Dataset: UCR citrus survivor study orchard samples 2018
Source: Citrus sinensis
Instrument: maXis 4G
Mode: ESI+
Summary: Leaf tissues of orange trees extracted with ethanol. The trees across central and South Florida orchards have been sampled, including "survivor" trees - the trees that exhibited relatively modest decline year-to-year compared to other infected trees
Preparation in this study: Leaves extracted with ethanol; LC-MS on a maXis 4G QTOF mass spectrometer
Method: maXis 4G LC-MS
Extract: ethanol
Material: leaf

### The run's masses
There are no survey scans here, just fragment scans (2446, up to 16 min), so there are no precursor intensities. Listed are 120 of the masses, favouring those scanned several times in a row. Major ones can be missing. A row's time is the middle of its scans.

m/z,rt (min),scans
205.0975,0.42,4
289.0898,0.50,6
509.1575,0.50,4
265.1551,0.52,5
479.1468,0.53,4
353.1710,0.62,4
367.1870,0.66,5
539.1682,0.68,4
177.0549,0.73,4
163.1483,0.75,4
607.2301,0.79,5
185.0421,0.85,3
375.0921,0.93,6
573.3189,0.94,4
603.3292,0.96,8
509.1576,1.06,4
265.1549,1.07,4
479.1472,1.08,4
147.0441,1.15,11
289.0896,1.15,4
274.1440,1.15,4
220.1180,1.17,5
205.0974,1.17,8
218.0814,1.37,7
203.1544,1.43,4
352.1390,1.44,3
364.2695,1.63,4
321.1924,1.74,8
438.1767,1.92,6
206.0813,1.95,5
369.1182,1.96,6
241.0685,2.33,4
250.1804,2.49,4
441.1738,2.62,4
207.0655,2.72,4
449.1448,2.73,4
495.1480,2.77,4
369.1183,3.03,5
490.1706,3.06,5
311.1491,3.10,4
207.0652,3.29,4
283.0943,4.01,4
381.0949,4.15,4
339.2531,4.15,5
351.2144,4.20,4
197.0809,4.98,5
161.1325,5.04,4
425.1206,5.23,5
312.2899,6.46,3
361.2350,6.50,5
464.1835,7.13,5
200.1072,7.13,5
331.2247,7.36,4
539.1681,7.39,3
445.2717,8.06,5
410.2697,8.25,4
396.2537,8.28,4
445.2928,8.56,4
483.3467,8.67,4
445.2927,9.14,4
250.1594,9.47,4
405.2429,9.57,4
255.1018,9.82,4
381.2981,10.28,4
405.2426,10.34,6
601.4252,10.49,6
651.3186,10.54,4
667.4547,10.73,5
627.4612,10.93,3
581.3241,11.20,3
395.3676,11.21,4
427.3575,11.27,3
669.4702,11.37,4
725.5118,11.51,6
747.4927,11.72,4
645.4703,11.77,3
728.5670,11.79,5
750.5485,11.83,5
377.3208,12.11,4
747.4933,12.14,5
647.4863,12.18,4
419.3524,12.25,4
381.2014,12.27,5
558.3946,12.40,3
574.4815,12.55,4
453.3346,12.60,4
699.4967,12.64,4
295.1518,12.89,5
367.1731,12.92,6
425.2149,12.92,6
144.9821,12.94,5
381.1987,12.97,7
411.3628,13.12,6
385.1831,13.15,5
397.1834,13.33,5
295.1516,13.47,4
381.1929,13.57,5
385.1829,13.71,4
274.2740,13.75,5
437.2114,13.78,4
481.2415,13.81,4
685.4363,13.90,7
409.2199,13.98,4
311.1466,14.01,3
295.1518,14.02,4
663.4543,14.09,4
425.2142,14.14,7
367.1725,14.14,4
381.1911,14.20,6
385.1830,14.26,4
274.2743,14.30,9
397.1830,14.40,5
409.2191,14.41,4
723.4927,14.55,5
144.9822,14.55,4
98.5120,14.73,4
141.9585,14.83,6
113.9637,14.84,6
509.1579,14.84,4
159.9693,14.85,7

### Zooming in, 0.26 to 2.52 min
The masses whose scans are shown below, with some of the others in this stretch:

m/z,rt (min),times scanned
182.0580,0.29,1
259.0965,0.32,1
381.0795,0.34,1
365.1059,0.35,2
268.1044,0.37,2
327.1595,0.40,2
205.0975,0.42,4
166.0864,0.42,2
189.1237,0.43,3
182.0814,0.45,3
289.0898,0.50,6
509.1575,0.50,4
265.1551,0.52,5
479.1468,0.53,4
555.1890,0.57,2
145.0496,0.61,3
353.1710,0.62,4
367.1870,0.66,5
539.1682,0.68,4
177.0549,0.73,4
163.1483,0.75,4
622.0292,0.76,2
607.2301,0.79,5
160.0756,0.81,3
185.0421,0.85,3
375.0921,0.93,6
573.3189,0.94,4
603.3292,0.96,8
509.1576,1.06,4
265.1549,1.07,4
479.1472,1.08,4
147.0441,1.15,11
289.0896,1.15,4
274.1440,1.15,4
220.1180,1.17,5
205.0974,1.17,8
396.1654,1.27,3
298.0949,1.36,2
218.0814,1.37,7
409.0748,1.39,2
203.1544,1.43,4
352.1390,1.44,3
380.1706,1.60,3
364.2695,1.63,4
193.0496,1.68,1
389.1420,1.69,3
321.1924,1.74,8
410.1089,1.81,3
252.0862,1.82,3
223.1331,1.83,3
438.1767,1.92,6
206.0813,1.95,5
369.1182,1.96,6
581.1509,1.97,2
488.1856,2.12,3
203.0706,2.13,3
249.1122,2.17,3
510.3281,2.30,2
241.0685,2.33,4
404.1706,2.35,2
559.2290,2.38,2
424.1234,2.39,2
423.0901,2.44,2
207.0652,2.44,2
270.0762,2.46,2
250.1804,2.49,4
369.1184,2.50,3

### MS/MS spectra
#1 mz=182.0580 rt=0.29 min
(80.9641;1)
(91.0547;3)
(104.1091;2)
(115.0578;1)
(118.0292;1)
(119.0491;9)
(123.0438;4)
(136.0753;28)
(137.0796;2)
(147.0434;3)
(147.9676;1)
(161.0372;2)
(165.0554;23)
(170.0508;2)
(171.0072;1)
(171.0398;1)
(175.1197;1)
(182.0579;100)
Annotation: By mass alone: 123.0438 C7H7O2+, 91.0547 C7H7+. No formula scored well. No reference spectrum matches.

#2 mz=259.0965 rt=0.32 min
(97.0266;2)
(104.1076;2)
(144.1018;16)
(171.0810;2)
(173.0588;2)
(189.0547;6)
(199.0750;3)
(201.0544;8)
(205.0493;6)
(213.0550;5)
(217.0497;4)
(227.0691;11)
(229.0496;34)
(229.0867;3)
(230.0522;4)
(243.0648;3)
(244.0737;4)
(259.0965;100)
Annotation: Ion C15H15O4+, likely [M+H]+ of C15H14O4; structure open.
Possible structures for C15H14O4 [M+H]+ (probability):
Xanthoxyletin, COc1c2c(cc3oc(=O)ccc13)OC(C)(C)C=C2 0.24
5-Methoxyseselin, COc1cc2c(c3oc(=O)ccc13)C=CC(C)(C)O2 0.07
something else 0.69
Peaks:
m/z 259.0965 C15H15O4+ (precursor)
m/z 244.0737 C14H12O4+•
m/z 243.0648 C14H11O4+ (CH4 lost)
m/z 229.0867 C14H13O3+ (CH2O lost)
m/z 229.0496 C13H9O4+ (C2H6 lost)
m/z 217.0497 C12H9O4+ (C3H6 lost)
m/z 213.0550 C13H9O3+ (C2H6O lost)
m/z 205.0493 C11H9O4+ (C4H6 lost)
m/z 201.0544 C12H9O3+ (C3H6O lost)
m/z 199.0750 C13H11O2+ (C2H4O2 lost)
m/z 189.0547 C11H9O3+ (C4H6O lost)
m/z 171.0810 C12H11O+ (C3H4O3 lost)

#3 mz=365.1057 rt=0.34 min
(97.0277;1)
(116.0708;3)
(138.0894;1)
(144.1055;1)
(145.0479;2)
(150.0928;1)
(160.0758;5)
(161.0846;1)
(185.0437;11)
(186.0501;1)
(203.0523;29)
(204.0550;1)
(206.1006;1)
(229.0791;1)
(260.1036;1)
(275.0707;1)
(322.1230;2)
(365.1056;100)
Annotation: Ion C12H22NaO11+, likely [M+Na]+ of C12H22O11; structure open.
Peaks:
m/z 365.1056 C12H22NaO11+ (precursor)
m/z 203.0523 C6H12NaO6+
m/z 185.0437 C8H9O5+
m/z 145.0479 C4H10NaO4+
m/z 97.0277 C5H5O2+

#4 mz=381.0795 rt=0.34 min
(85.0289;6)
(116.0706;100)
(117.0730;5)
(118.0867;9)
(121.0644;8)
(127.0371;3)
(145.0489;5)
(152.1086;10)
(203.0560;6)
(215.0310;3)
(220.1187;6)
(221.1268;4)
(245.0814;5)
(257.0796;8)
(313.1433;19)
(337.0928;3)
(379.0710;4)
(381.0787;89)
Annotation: Appears at about the same time as scan 3, and together they fit one molecule, C12H22O11, as [M+Na]+ there and [M+K]+ here. The ion is then C12H22KO11+.

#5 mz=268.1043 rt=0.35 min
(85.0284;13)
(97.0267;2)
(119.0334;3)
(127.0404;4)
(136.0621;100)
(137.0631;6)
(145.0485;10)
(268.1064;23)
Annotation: Likely Adenosine, Nc1ncnc2c1ncn2C1OC(CO)C(O)C1O (C10H13N5O4, [M+H]+).
Possible structures for C10H13N5O4 [M+H]+ (probability):
Adenosine, Nc1ncnc2c1ncn2C1OC(CO)C(O)C1O 0.79
something else 0.21
Peaks:
m/z 268.1064 C10H14N5O4+ (precursor)
m/z 136.0621 C5H6N5+ protonated adenine
m/z 85.0284 C4H5O2+

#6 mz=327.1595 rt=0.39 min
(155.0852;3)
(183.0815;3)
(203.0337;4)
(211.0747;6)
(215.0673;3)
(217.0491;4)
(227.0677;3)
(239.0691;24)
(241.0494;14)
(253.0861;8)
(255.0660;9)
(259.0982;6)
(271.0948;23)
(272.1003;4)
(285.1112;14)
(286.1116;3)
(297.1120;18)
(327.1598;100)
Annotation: Ion C20H23O4+, likely [M+H]+ of C20H22O4; structure open.

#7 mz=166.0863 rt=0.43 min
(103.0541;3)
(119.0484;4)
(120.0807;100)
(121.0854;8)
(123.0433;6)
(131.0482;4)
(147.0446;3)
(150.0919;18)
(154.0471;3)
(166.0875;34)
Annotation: Ion C9H12NO2+, likely [M+H]+ of C9H11NO2; structure open. This scan alone may not settle the call.
Possible structures (probability):
Cinnamic acid, O=C(O)C=Cc1ccccc1 as [M+NH4]+ 0.09
Phenylalanine, NC(Cc1ccccc1)C(=O)O as [M+H]+ 0.06
something else 0.85
Peaks:
m/z 166.0875 C9H12NO2+ (precursor)
m/z 131.0482 C9H7O+ (H2O + NH3 lost)
m/z 123.0433 C7H7O2+ (C2H5N lost)
m/z 120.0807 C8H10N+ (CH2O2 lost)
m/z 119.0484 C8H7O+ (CH5NO lost)

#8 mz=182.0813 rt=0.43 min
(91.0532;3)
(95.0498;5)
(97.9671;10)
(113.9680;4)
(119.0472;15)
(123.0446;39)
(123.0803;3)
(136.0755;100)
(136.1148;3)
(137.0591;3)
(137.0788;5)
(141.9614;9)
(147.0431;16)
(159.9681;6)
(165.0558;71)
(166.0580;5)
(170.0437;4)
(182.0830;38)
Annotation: C9H11NO3, seen as [M+H]+; assigned to Tyrosine, NC(Cc1ccc(O)cc1)C(=O)O. This scan alone may not settle the call.
Possible structures for C9H11NO3 [M+H]+ (probability):
Tyrosine, NC(Cc1ccc(O)cc1)C(=O)O 0.91
something else 0.09
Peaks:
m/z 182.0830 C9H12NO3+ (precursor)
m/z 136.0755 C8H10NO+ tyrosine immonium
m/z 123.0446 C7H7O2+ (C2H5NO lost)
m/z 95.0498 C6H7O+ from *c1ccc(O)cc1

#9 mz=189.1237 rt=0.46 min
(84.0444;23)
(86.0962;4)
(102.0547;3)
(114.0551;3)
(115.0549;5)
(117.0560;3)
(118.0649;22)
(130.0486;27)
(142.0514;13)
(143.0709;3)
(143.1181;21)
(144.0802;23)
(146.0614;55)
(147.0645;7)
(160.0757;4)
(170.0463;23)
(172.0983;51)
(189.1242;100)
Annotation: Ion C8H17N2O3+, likely [M+H]+ of C8H16N2O3; structure open.

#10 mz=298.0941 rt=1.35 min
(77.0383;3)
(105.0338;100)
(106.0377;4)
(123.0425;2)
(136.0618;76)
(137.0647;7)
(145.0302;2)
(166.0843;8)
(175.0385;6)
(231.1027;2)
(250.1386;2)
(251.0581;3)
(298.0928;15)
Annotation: By mass alone: 136.0618 C5H6N5+. Possible markers: 136.0618 (protonated adenine). Ranked ion formulas (unconfirmed): C14H12N5O3+, score 0.25. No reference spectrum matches.

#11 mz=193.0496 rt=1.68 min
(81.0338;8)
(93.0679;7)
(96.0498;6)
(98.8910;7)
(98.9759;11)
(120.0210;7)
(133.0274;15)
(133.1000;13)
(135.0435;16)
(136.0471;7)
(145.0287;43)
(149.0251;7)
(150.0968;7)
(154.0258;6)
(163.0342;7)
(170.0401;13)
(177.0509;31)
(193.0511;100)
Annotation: Ion formula C10H9O4+; adduct and structure open.

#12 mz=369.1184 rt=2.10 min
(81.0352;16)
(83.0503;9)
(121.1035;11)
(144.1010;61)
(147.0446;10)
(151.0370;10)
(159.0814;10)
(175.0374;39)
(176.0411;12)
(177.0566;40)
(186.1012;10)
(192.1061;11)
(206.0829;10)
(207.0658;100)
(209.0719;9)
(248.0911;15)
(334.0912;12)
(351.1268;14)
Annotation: Ion formula C17H21O9+; adduct and structure open. This scan alone may not settle the call.

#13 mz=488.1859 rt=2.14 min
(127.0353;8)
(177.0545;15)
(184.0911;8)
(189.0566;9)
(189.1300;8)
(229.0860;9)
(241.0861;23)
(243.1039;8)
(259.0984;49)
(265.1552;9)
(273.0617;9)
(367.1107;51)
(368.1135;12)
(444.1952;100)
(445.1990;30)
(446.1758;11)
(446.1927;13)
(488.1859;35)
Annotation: Losses from the precursor: C2H2O to 446.1758, CO2 to 444.1952. Ranked ion formulas (unconfirmed): C24H30N3O6S+, score 0.09. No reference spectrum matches.

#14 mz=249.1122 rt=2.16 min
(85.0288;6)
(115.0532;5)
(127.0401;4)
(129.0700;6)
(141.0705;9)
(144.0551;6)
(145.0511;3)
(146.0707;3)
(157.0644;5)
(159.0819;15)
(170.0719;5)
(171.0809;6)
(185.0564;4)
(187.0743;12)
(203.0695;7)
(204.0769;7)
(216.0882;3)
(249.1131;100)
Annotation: Losses from the precursor: C2H6O to 203.0695. By mass alone: 145.0511 C7H5N4+, 141.0705 C11H9+, 129.0700 C10H9+, 85.0288 C4H5O2+. No formula scored well. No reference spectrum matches.

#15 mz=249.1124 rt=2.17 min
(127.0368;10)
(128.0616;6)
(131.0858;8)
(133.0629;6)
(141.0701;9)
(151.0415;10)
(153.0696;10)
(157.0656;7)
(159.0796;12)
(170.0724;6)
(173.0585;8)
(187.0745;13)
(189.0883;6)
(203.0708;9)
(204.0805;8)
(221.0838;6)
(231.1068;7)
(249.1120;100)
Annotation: Losses from the precursor: C2H6O to 203.0708. By mass alone: 141.0701 C11H9+, 131.0858 C10H11+. No formula scored well. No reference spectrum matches.

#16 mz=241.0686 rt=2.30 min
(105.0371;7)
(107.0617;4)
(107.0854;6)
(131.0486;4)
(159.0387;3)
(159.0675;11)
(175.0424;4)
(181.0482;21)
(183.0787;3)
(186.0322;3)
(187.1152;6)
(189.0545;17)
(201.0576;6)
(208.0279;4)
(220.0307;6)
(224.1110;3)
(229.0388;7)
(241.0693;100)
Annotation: Tentative composition C9H14NaO6+.

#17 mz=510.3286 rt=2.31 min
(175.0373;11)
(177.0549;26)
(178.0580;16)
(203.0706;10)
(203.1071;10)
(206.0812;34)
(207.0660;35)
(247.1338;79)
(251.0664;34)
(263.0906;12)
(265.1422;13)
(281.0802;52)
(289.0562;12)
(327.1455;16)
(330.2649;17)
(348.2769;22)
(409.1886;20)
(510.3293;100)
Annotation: Tentative composition C24H48NO10+. This scan alone may not settle the call.

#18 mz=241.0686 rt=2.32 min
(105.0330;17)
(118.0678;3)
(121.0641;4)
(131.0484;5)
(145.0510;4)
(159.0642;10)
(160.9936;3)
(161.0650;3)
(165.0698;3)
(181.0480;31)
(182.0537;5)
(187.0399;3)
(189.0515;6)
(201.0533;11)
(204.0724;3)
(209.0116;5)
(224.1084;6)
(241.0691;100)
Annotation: Tentatively triacetin, CC(=O)OCC(COC(C)=O)OC(C)=O (C9H14O6, [M+Na]+).
Possible structures for C9H14O6 [M+Na]+ (probability):
triacetin, CC(=O)OCC(COC(C)=O)OC(C)=O 0.58
dimethyl 3-acetyloxypentanedioate, COC(=O)CC(CC(=O)OC)OC(C)=O 0.04
Trimethyl 1,2,3-propanetricarboxylate, COC(=O)CC(CC(=O)OC)C(=O)OC 0.04
something else 0.34
Peaks:
m/z 241.0691 C9H14NaO6+ (precursor)
m/z 181.0480 C7H10NaO4+ (C2H4O2 lost)
m/z 131.0484 C9H7O+
m/z 121.0641 C8H9O+
m/z 105.0330 C7H5O+

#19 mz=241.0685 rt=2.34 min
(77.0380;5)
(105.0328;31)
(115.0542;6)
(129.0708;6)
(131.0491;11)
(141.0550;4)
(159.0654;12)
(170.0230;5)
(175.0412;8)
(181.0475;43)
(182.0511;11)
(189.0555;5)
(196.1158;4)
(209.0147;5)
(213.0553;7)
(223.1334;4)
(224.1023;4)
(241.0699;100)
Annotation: Tentatively triacetin, CC(=O)OCC(COC(C)=O)OC(C)=O (C9H14O6, [M+Na]+).
Possible structures for C9H14O6 [M+Na]+ (probability):
triacetin, CC(=O)OCC(COC(C)=O)OC(C)=O 0.58
dimethyl 3-acetyloxypentanedioate, COC(=O)CC(CC(=O)OC)OC(C)=O 0.03
something else 0.39
Peaks:
m/z 241.0699 C9H14NaO6+ (precursor)
m/z 181.0475 C7H10NaO4+ (C2H4O2 lost)
m/z 159.0654 C7H11O4+ (C2H3NaO2 lost)
m/z 141.0550 C7H9O3+
m/z 131.0491 C9H7O+
m/z 115.0542 C9H7+
m/z 105.0328 C7H5O+
m/z 77.0380 C6H5+

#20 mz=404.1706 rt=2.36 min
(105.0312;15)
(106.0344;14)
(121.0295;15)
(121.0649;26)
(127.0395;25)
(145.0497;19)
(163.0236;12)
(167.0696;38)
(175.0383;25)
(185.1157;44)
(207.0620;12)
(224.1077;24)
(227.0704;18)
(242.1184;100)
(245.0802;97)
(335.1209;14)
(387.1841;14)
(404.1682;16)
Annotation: Ion formula C21H26NO7+; adduct and structure open.
Peaks:
m/z 404.1682 C21H26NO7+ (precursor)
m/z 245.0802 C14H13O4+
m/z 242.1184 C15H16NO2+
m/z 227.0704 C14H11O3+
m/z 224.1077 C15H14NO+
m/z 175.0383 C10H7O3+
m/z 167.0696 C9H11O3+
m/z 163.0236 C5H7O6+
m/z 145.0497 C6H9O4+
m/z 127.0395 C6H7O3+
m/z 121.0649 C8H9O+

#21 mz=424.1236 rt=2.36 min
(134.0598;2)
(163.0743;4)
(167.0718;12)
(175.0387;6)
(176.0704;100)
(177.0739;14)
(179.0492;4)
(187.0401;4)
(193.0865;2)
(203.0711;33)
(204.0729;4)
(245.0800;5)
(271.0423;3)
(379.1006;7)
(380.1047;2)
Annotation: Ion C19H22NO10+, likely [M+H]+ of C19H21NO10; structure open.
Possible structures for C19H21NO10 [M+H]+ (probability):
Cn1c(=O)cc(OC2OC(COC(=O)CC(=O)O)C(O)C(O)C2O)c2ccccc21 (in silico) 0.16
something else 0.84
Peaks:
m/z 203.0711 C12H11O3+
m/z 176.0704 C10H10NO2+
m/z 175.0387 C10H7O3+

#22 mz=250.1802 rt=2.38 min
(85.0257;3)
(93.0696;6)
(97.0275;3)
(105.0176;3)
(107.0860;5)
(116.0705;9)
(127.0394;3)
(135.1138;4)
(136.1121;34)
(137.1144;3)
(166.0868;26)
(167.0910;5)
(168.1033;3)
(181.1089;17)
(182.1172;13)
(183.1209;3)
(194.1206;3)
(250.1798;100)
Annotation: Losses from the precursor: C5H8 to 182.1172. By mass alone: 166.0868 C9H12NO2+, 136.1121 C9H14N+, 116.0705 C5H10NO2+, 107.0860 C8H11+, 93.0696 C7H9+. No formula scored well. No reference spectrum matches.

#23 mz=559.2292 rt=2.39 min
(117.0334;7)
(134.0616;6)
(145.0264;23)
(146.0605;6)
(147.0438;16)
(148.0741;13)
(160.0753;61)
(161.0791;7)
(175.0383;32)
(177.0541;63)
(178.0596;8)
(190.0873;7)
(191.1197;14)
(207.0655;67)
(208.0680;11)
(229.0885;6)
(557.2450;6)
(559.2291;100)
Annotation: Ion C28H35N2O10+, likely [M+H]+ of C28H34N2O10; structure open.
Possible structures for C28H34N2O10 [M+H]+ (probability):
CNCCc1c[nH]c2ccc(OC3OC(COC(=O)C=Cc4cc(OC)c(O)c(OC)c4)C(O)C(O)C3O)cc12 (in silico) 0.16
something else 0.84
Peaks:
m/z 559.2291 C28H35N2O10+ (precursor)
m/z 207.0655 C11H11O4+
m/z 190.0873 C11H12NO2+
m/z 177.0541 C10H9O3+
m/z 175.0383 C10H7O3+
m/z 160.0753 C10H10NO+
m/z 147.0438 C9H7O2+
m/z 146.0605 C9H8NO+
m/z 117.0334 C8H5O+

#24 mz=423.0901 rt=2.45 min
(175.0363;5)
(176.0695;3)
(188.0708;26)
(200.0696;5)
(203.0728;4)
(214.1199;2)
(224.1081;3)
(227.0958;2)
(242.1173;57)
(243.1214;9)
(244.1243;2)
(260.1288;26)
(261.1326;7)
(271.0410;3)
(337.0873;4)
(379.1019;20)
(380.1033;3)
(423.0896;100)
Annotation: Ion formula C17H20NaO11+; adduct and structure open. This scan alone may not settle the call.

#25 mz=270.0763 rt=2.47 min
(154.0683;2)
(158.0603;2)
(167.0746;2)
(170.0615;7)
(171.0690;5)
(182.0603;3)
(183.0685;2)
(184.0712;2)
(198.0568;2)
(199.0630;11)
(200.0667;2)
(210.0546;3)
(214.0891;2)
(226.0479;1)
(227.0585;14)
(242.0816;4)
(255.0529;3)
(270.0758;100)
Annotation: Tentative composition C15H12NO4+. This scan alone may not settle the call.
Peaks:
m/z 270.0758 C15H12NO4+ (precursor)
m/z 255.0529 C14H9NO4+•
m/z 242.0816 C14H12NO3+ (CO lost)
m/z 227.0585 C13H9NO3+•
m/z 210.0546 C13H8NO2+ (C2H4O2 lost)
m/z 199.0630 C12H9NO2+•
m/z 183.0685 C12H9NO+•
m/z 182.0603 C12H8NO+ (C3H4O3 lost)
m/z 171.0690 C11H9NO+•
m/z 158.0603 C10H8NO+

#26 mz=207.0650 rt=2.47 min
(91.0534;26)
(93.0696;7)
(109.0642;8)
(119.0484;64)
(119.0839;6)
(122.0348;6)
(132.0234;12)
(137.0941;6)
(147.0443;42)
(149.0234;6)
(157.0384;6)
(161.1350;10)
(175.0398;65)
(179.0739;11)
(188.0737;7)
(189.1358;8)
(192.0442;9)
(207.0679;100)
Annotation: Losses from the precursor: CH4O to 175.0398, C2H4O2 to 147.0443. By mass alone: 93.0696 C7H9+. No formula scored well. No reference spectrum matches.

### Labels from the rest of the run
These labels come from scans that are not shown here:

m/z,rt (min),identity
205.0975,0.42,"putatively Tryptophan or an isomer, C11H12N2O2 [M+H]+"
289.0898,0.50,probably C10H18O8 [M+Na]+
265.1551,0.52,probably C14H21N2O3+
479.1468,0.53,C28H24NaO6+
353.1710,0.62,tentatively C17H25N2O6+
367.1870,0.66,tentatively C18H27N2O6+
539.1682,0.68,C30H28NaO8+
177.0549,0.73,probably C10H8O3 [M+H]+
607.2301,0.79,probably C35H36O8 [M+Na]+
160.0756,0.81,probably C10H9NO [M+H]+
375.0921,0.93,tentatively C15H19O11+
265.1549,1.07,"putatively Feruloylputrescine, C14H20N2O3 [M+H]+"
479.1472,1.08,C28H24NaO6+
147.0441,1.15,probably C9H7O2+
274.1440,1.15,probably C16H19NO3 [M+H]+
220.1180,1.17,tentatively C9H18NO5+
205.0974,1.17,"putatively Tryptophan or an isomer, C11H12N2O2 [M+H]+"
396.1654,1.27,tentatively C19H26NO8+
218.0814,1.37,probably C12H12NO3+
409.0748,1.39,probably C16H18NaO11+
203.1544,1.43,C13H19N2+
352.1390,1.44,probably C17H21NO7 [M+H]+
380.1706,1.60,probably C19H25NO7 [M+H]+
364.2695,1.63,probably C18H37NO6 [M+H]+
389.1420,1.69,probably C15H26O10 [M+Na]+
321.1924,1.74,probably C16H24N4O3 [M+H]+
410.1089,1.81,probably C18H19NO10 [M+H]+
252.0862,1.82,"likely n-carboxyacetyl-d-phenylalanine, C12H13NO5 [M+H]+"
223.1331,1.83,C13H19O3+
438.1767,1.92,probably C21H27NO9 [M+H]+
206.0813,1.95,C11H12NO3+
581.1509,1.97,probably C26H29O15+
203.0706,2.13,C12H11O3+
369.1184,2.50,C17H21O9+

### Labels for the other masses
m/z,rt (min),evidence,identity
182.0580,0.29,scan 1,unknown
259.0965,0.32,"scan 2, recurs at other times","probably C15H14O4 [M+H]+ (perhaps background, or a peak's tail)"
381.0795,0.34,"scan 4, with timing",probably [M+K]+ of the molecule that gives 365.1059 (C12H22O11)
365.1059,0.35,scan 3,probably C12H22O11 [M+Na]+
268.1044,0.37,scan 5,"likely Adenosine, C10H13N5O4 [M+H]+"
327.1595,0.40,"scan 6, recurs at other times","probably C20H22O4 [M+H]+ (perhaps background, or a peak's tail)"
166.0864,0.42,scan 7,probably C9H11NO2 [M+H]+
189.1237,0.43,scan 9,probably C8H16N2O3 [M+H]+
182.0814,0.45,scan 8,"likely Tyrosine, C9H11NO3 [M+H]+"
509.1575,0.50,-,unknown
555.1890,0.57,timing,probably [2M+Na]+ of the molecule that gives 289.0898 (C10H18O8)
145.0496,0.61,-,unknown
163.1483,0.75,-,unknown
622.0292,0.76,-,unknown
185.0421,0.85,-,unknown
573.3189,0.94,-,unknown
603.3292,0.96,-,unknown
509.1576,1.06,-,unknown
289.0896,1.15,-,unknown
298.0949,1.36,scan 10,unknown
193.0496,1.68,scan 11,probably C10H9O4+
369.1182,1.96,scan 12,probably C17H21O9+
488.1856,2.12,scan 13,unknown
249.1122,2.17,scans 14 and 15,unknown
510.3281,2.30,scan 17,tentatively C24H48NO10+
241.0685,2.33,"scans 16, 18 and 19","tentatively triacetin, C9H14O6 [M+Na]+"
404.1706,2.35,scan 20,C21H26NO7+
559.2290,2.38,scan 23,probably C28H34N2O10 [M+H]+
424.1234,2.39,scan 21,probably C19H21NO10 [M+H]+
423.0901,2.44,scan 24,probably C17H20NaO11+
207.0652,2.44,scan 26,unknown
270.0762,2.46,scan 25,tentatively C15H12NO4+
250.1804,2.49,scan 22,unknown

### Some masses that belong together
- At 0.35 min, 2 masses probably come from one molecule, C12H22O11: 365.1059 [M+Na]+ and 381.0795 [M+K]+.
- At 0.50 min, 2 masses probably come from one molecule, C10H18O8: 289.0898 [M+Na]+ and 555.1890 [2M+Na]+.